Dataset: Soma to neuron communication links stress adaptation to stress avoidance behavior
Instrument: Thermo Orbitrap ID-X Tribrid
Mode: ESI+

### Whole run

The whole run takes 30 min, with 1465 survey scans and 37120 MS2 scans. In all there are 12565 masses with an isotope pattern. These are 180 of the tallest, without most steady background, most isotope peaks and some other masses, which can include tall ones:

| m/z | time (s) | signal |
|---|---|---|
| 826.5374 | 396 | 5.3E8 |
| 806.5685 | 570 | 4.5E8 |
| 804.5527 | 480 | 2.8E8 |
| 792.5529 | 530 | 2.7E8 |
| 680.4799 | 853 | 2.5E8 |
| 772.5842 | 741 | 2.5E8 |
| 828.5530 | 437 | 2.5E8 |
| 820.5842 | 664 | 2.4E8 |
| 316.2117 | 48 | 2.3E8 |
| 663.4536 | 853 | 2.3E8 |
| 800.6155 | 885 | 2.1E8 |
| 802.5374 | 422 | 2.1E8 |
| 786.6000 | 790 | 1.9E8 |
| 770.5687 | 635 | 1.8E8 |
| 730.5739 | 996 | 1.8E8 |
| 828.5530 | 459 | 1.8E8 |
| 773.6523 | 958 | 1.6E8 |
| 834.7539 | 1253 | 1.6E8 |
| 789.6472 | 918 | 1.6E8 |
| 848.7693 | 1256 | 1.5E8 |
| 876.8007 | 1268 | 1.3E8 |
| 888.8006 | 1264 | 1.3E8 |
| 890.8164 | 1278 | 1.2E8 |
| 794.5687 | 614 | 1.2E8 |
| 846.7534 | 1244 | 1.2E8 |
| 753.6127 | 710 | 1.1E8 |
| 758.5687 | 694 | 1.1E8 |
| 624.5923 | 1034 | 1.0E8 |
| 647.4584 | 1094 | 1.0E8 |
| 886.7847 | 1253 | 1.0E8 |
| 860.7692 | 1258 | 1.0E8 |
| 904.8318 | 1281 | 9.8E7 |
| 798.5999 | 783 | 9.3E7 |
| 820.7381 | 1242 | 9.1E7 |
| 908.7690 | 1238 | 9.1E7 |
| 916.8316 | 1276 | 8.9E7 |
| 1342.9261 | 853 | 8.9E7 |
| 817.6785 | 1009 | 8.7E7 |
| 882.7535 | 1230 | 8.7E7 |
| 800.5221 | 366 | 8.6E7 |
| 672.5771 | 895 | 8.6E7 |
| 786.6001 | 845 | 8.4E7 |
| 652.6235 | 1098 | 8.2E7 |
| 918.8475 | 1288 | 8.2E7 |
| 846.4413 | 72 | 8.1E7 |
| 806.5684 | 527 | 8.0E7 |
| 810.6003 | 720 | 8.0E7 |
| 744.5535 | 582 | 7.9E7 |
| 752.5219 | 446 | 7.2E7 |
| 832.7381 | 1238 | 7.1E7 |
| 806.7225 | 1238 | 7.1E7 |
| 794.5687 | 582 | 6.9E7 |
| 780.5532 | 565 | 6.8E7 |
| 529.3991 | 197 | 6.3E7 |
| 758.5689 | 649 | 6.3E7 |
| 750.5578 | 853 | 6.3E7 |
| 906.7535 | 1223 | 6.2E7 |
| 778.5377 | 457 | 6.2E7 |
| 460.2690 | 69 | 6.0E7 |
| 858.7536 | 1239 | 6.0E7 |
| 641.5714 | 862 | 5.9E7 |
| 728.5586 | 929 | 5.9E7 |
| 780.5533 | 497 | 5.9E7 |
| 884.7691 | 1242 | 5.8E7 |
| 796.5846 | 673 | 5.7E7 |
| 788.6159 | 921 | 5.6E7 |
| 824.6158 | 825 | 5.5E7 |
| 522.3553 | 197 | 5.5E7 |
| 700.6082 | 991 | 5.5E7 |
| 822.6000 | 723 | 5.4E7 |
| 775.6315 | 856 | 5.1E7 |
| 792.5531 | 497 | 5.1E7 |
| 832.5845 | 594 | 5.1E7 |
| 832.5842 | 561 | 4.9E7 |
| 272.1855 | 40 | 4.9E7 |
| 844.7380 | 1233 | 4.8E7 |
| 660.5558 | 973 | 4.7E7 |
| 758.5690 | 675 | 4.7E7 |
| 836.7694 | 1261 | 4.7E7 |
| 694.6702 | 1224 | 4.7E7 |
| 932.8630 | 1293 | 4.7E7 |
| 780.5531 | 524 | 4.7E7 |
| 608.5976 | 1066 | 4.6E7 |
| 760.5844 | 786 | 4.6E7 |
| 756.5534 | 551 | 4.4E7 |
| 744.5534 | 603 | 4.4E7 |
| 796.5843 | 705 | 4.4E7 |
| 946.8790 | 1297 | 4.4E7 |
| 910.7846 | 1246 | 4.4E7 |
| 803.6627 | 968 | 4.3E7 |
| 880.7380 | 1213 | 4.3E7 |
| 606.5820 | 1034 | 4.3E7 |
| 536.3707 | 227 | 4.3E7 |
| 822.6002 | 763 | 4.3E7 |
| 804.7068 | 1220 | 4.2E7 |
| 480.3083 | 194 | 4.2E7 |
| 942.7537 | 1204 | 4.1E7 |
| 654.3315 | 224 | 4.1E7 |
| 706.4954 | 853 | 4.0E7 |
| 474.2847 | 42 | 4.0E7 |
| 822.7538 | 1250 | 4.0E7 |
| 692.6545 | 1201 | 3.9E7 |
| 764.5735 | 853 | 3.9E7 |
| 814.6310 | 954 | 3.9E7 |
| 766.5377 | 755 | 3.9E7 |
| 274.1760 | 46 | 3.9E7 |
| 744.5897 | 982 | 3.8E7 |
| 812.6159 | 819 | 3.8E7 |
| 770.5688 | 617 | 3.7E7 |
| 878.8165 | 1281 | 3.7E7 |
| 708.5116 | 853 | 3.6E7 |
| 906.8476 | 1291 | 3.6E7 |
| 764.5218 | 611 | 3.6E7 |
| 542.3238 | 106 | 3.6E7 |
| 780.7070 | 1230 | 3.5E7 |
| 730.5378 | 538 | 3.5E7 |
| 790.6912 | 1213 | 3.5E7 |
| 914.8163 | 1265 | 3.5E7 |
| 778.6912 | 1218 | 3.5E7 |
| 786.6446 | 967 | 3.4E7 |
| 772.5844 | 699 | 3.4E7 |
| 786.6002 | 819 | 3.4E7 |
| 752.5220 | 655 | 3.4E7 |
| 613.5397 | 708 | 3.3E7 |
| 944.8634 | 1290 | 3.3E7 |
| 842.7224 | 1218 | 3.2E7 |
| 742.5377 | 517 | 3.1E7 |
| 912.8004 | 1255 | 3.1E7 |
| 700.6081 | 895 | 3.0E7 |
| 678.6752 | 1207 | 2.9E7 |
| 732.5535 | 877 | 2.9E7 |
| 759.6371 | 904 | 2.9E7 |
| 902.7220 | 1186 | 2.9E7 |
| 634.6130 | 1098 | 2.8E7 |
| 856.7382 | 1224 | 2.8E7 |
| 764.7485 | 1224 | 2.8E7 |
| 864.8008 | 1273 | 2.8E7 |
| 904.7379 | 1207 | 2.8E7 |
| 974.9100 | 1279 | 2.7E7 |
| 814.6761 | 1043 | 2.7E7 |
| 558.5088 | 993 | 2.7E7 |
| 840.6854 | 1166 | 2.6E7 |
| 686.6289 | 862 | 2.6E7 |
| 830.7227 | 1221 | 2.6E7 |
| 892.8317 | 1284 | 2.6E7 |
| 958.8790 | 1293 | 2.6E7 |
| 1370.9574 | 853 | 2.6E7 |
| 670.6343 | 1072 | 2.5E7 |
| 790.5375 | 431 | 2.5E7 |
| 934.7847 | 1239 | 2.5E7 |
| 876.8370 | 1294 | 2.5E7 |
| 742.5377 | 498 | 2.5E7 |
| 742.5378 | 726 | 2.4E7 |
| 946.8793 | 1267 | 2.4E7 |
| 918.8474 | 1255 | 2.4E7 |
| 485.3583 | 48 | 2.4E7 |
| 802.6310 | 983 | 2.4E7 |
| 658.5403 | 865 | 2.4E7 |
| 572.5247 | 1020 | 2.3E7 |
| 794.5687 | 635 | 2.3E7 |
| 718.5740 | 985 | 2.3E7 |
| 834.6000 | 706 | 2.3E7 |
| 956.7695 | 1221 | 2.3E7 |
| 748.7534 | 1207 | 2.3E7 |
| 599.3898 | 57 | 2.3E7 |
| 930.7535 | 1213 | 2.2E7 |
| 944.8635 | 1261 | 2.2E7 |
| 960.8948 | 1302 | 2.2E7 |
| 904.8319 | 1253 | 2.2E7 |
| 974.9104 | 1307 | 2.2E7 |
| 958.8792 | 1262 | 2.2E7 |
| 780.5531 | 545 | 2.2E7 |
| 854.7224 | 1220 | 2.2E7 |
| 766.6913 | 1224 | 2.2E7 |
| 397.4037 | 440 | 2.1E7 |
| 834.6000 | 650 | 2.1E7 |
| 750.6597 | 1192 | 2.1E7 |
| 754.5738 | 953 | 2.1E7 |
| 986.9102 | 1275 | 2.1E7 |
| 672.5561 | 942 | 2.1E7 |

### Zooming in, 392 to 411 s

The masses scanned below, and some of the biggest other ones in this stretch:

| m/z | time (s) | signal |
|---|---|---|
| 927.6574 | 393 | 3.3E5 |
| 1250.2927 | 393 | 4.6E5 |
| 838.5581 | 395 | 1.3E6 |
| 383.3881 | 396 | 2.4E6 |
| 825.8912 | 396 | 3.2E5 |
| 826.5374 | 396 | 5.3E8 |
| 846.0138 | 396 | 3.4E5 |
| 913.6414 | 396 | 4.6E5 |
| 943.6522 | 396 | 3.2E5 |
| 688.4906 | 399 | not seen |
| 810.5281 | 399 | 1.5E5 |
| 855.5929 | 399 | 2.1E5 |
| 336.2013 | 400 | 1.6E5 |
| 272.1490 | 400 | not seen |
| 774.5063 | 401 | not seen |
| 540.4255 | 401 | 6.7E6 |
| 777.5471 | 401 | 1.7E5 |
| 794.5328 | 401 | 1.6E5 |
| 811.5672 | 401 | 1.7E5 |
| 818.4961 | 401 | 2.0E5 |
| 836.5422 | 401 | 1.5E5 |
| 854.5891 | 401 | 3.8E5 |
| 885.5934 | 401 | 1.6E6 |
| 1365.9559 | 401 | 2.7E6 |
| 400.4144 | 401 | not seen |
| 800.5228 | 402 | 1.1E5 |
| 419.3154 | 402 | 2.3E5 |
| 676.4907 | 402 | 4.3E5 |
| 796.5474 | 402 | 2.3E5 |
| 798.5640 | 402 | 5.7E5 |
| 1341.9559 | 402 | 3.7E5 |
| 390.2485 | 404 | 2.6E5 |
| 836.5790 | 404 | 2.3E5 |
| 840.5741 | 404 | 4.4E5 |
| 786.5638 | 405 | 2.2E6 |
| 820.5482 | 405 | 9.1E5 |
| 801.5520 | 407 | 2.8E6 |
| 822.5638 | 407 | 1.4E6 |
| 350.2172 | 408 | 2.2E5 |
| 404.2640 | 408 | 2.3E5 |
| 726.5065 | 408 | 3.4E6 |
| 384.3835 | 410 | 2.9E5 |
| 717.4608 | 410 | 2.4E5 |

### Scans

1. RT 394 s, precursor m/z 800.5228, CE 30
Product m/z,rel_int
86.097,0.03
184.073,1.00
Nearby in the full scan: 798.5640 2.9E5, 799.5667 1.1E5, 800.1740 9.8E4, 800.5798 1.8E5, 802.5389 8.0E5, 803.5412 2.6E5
PC 38:9, C46H74NO8P, [M+H]+; phosphatidylcholine by its class-specific fragments. Sum composition; the individual chains are not resolved.

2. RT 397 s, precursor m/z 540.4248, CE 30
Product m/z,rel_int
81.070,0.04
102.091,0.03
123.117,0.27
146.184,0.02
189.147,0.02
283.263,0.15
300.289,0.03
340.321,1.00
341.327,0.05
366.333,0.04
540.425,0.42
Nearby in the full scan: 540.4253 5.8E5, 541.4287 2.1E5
Ion C31H58NO6+, likely [M+H]+ of C31H57NO6; structure open. Confidence 0.92. Class: Fatty Acyls.
Structure candidates for C31H57NO6 [M+H]+, most likely first:
- CCCCCCCCCCCCCCCC(=O)OCCN1C(C)(C)CC(OC(=O)CCC(=O)O)CC1(C)C (in silico): 22%
- not listed: 78%

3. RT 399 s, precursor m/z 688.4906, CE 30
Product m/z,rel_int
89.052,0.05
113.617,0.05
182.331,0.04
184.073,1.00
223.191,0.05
Tentative composition C37H71NO8P+.

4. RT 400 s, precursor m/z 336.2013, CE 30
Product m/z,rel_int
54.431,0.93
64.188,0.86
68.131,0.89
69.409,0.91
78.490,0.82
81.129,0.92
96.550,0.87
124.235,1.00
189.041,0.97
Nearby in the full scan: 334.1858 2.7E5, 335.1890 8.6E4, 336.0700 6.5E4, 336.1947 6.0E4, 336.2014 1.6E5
Tentative composition C15H30NO7+. This scan alone may not settle the call. Much of the strong signal is not assigned to this ion.

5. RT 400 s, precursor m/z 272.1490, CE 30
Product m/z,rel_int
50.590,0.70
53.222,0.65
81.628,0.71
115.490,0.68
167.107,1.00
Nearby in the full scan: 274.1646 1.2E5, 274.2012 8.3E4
Tentative composition C13H22NO5+. This scan alone may not settle the call. Much of the strong signal is not assigned to this ion.

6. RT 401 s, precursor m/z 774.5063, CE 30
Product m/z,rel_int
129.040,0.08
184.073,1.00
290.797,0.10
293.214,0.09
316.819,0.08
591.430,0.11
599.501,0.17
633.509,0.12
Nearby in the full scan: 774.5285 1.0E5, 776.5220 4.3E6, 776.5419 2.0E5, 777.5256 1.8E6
Composition C42H74NNaO8P+; not identified further. Confidence 0.90. Class: Glycerophospholipids. This ion alone may not settle the call.

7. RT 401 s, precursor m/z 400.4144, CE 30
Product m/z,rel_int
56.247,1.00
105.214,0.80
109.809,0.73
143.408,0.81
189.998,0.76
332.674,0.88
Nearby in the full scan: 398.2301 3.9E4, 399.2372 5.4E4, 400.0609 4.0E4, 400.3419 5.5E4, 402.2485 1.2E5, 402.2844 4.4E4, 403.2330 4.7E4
Tentative composition C25H54NO2+. This ion alone may not settle the call. Much of the strong signal is not assigned to this ion.

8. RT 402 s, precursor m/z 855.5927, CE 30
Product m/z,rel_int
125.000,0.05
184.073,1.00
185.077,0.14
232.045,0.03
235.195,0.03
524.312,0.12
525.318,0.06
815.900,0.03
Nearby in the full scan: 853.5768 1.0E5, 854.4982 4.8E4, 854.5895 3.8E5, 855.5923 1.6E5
A weak lead: PS 41:4, C47H84NO10P, [M+H]+. The selected precursor is its M+1 isotope peak. Confidence 0.67.

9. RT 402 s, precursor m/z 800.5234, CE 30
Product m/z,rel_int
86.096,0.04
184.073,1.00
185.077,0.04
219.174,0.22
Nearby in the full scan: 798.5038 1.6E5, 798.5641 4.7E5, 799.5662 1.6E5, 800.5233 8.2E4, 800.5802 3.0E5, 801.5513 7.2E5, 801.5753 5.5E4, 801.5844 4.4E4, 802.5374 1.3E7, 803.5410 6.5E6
Ion C46H75NO8P+, likely [M+H]+ of C46H74NO8P; structure open. Confidence 0.94.

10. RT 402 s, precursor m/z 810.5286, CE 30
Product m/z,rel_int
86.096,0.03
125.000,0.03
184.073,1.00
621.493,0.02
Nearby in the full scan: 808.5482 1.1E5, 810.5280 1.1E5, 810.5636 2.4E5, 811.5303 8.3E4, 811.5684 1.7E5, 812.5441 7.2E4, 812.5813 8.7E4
Ion C44H77NO10P+, likely [M+H]+ of C44H76NO10P; structure open. Confidence 0.89. The spectrum may be mixed.
Structure candidates, most likely first:
- CCCCCCCCCCCCCCCC(=O)OCC(COP(=O)([O-])OCC[N+](C)(C)C)OC(=O)CCCC=CCC1C=CC(=O)C1=CC1OC1CCCCC as [M+H]+: 4%
- CCCCCC=CC=CC(=O)CCCCCCCC(=O)OC(COC(=O)CCCCCCCCc1oc(CCC)c(C)c1C)COP(=O)(O)OCC[N+](C)(C)C as [M+H]+: 3%
- CCC=CCC(O)C=CC=CCCCCCCCC(=O)OC(COC(=O)CCCCCCCCc1oc(CCC)c(C)c1C)COP(=O)(O)OCC[N+](C)(C)C as [M+H]+: 3%
- CCC=CCC(O)C=CC=CCCCCCCCC(=O)OCC(COP(=O)(O)OCC[N+](C)(C)C)OC(=O)CCCCCCCCc1oc(CCC)c(C)c1C as [M+H]+: 3%
- not listed: 87%

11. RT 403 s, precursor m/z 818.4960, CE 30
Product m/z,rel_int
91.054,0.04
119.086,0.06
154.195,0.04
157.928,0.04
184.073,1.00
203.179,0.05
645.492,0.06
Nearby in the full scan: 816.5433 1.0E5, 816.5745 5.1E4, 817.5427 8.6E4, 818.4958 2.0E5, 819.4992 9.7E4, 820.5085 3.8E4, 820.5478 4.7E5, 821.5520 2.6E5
Likely the lipid PS 39:8 (C45H72NO10P, [M+H]+). Confidence 0.74.

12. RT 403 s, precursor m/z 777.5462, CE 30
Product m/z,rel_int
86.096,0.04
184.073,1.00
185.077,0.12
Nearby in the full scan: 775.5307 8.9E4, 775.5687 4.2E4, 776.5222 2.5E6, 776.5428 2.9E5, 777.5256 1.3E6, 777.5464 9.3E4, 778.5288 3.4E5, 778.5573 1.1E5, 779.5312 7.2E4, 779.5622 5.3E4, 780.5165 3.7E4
A weak lead: PS 35:1, C41H78NO10P, [M+H]+. The selected precursor is its M+1 isotope peak. Confidence 0.66. The spectrum may be mixed.

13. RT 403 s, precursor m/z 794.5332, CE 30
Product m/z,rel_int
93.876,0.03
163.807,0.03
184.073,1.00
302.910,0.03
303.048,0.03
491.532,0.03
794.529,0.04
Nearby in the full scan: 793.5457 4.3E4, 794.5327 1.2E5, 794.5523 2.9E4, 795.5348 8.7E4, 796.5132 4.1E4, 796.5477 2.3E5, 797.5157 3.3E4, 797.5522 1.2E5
Ion C44H77NO9P+, likely [M+H]+ of C44H76NO9P; structure open. Confidence 0.82.

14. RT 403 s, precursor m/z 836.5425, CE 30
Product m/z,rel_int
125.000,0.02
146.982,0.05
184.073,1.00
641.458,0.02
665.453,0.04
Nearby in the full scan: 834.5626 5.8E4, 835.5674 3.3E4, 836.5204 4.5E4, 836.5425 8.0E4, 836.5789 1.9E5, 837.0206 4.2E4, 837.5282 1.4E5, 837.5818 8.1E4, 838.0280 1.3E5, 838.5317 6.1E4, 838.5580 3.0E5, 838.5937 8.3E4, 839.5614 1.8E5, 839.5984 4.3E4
[M+H]+ of C46H78NO10P; a weak lead is CCCc1oc(CCCCCCCCC(=O)OCC(COP(=O)([O-])OCC[N+](C)(C)C)OC(=O)CCCC=CCC=CCC=CCC=CCCCCCO)c(C)c1C or something close to it. Confidence 0.52. Class: Glycerophospholipids. The spectrum may be mixed.

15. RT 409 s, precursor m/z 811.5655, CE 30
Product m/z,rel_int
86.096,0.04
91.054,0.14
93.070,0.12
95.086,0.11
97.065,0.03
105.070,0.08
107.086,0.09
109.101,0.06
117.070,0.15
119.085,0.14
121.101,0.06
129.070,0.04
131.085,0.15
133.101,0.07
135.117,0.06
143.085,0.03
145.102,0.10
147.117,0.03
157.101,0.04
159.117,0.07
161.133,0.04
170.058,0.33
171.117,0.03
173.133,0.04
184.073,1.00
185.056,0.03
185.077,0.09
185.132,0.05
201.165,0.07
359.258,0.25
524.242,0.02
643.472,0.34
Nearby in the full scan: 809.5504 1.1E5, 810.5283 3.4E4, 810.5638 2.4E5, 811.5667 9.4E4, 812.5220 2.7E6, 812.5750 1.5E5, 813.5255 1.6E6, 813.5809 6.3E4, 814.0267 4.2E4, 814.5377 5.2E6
Tentative composition C45H81NO9P+.

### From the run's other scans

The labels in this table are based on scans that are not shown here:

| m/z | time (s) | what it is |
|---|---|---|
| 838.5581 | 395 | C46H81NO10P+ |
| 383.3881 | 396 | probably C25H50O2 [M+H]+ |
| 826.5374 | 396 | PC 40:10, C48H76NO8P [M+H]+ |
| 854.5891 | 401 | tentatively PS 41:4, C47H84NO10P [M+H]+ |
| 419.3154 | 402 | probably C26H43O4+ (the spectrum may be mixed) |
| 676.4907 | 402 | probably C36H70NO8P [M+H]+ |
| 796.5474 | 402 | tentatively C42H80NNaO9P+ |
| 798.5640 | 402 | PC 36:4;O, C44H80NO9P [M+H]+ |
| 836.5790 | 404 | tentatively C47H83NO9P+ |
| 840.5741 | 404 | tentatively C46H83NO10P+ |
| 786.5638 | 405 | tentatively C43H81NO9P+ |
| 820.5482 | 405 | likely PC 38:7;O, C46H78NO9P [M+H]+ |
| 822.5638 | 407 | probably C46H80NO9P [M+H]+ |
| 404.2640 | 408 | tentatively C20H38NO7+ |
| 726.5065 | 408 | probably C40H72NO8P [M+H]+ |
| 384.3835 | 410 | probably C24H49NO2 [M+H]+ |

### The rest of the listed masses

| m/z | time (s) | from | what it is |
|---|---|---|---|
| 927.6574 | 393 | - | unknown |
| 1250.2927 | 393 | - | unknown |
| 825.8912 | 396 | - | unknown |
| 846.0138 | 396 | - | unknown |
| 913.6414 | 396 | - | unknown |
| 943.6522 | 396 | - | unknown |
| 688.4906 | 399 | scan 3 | tentatively C37H71NO8P+ (not in the survey scan, so doubtful) |
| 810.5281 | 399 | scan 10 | probably C44H76NO10P [M+H]+ (the spectrum may be mixed) |
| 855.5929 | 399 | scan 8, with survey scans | probably an isotope peak of 854.5891 |
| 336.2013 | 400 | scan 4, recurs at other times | tentatively C15H30NO7+ (the spectrum may be mixed) (perhaps background, or a peak's tail) |
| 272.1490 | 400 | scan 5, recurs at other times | tentatively C13H22NO5+ (the spectrum may be mixed) (not in the survey scan, so doubtful) (perhaps background, or a peak's tail) |
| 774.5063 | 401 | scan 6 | probably C42H74NNaO8P+ (not in the survey scan, so doubtful) |
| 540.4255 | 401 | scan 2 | probably C31H57NO6 [M+H]+ |
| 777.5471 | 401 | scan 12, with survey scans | probably an isotope peak of 776.5430 |
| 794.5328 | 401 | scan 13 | probably C44H76NO9P [M+H]+ |
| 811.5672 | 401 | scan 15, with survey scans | probably an isotope peak of 810.5632 |
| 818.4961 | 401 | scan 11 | likely PS 39:8, C45H72NO10P [M+H]+ |
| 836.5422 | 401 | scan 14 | tentatively CCCc1oc(CCCCCCCCC(=O)OCC(COP(=O)([O-])OCC[N+](C)(C)C)OC(=O)CCCC=CCC=CCC=CCC=CCCCCCO)c(C)c1C or an isomer, C46H78NO10P [M+H]+ (the spectrum may be mixed) |
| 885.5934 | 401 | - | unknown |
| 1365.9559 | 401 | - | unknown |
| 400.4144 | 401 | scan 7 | tentatively C25H54NO2+ (the spectrum may be mixed) (not in the survey scan, so doubtful) |
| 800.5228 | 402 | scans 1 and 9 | PC 38:9, C46H74NO8P [M+H]+ |
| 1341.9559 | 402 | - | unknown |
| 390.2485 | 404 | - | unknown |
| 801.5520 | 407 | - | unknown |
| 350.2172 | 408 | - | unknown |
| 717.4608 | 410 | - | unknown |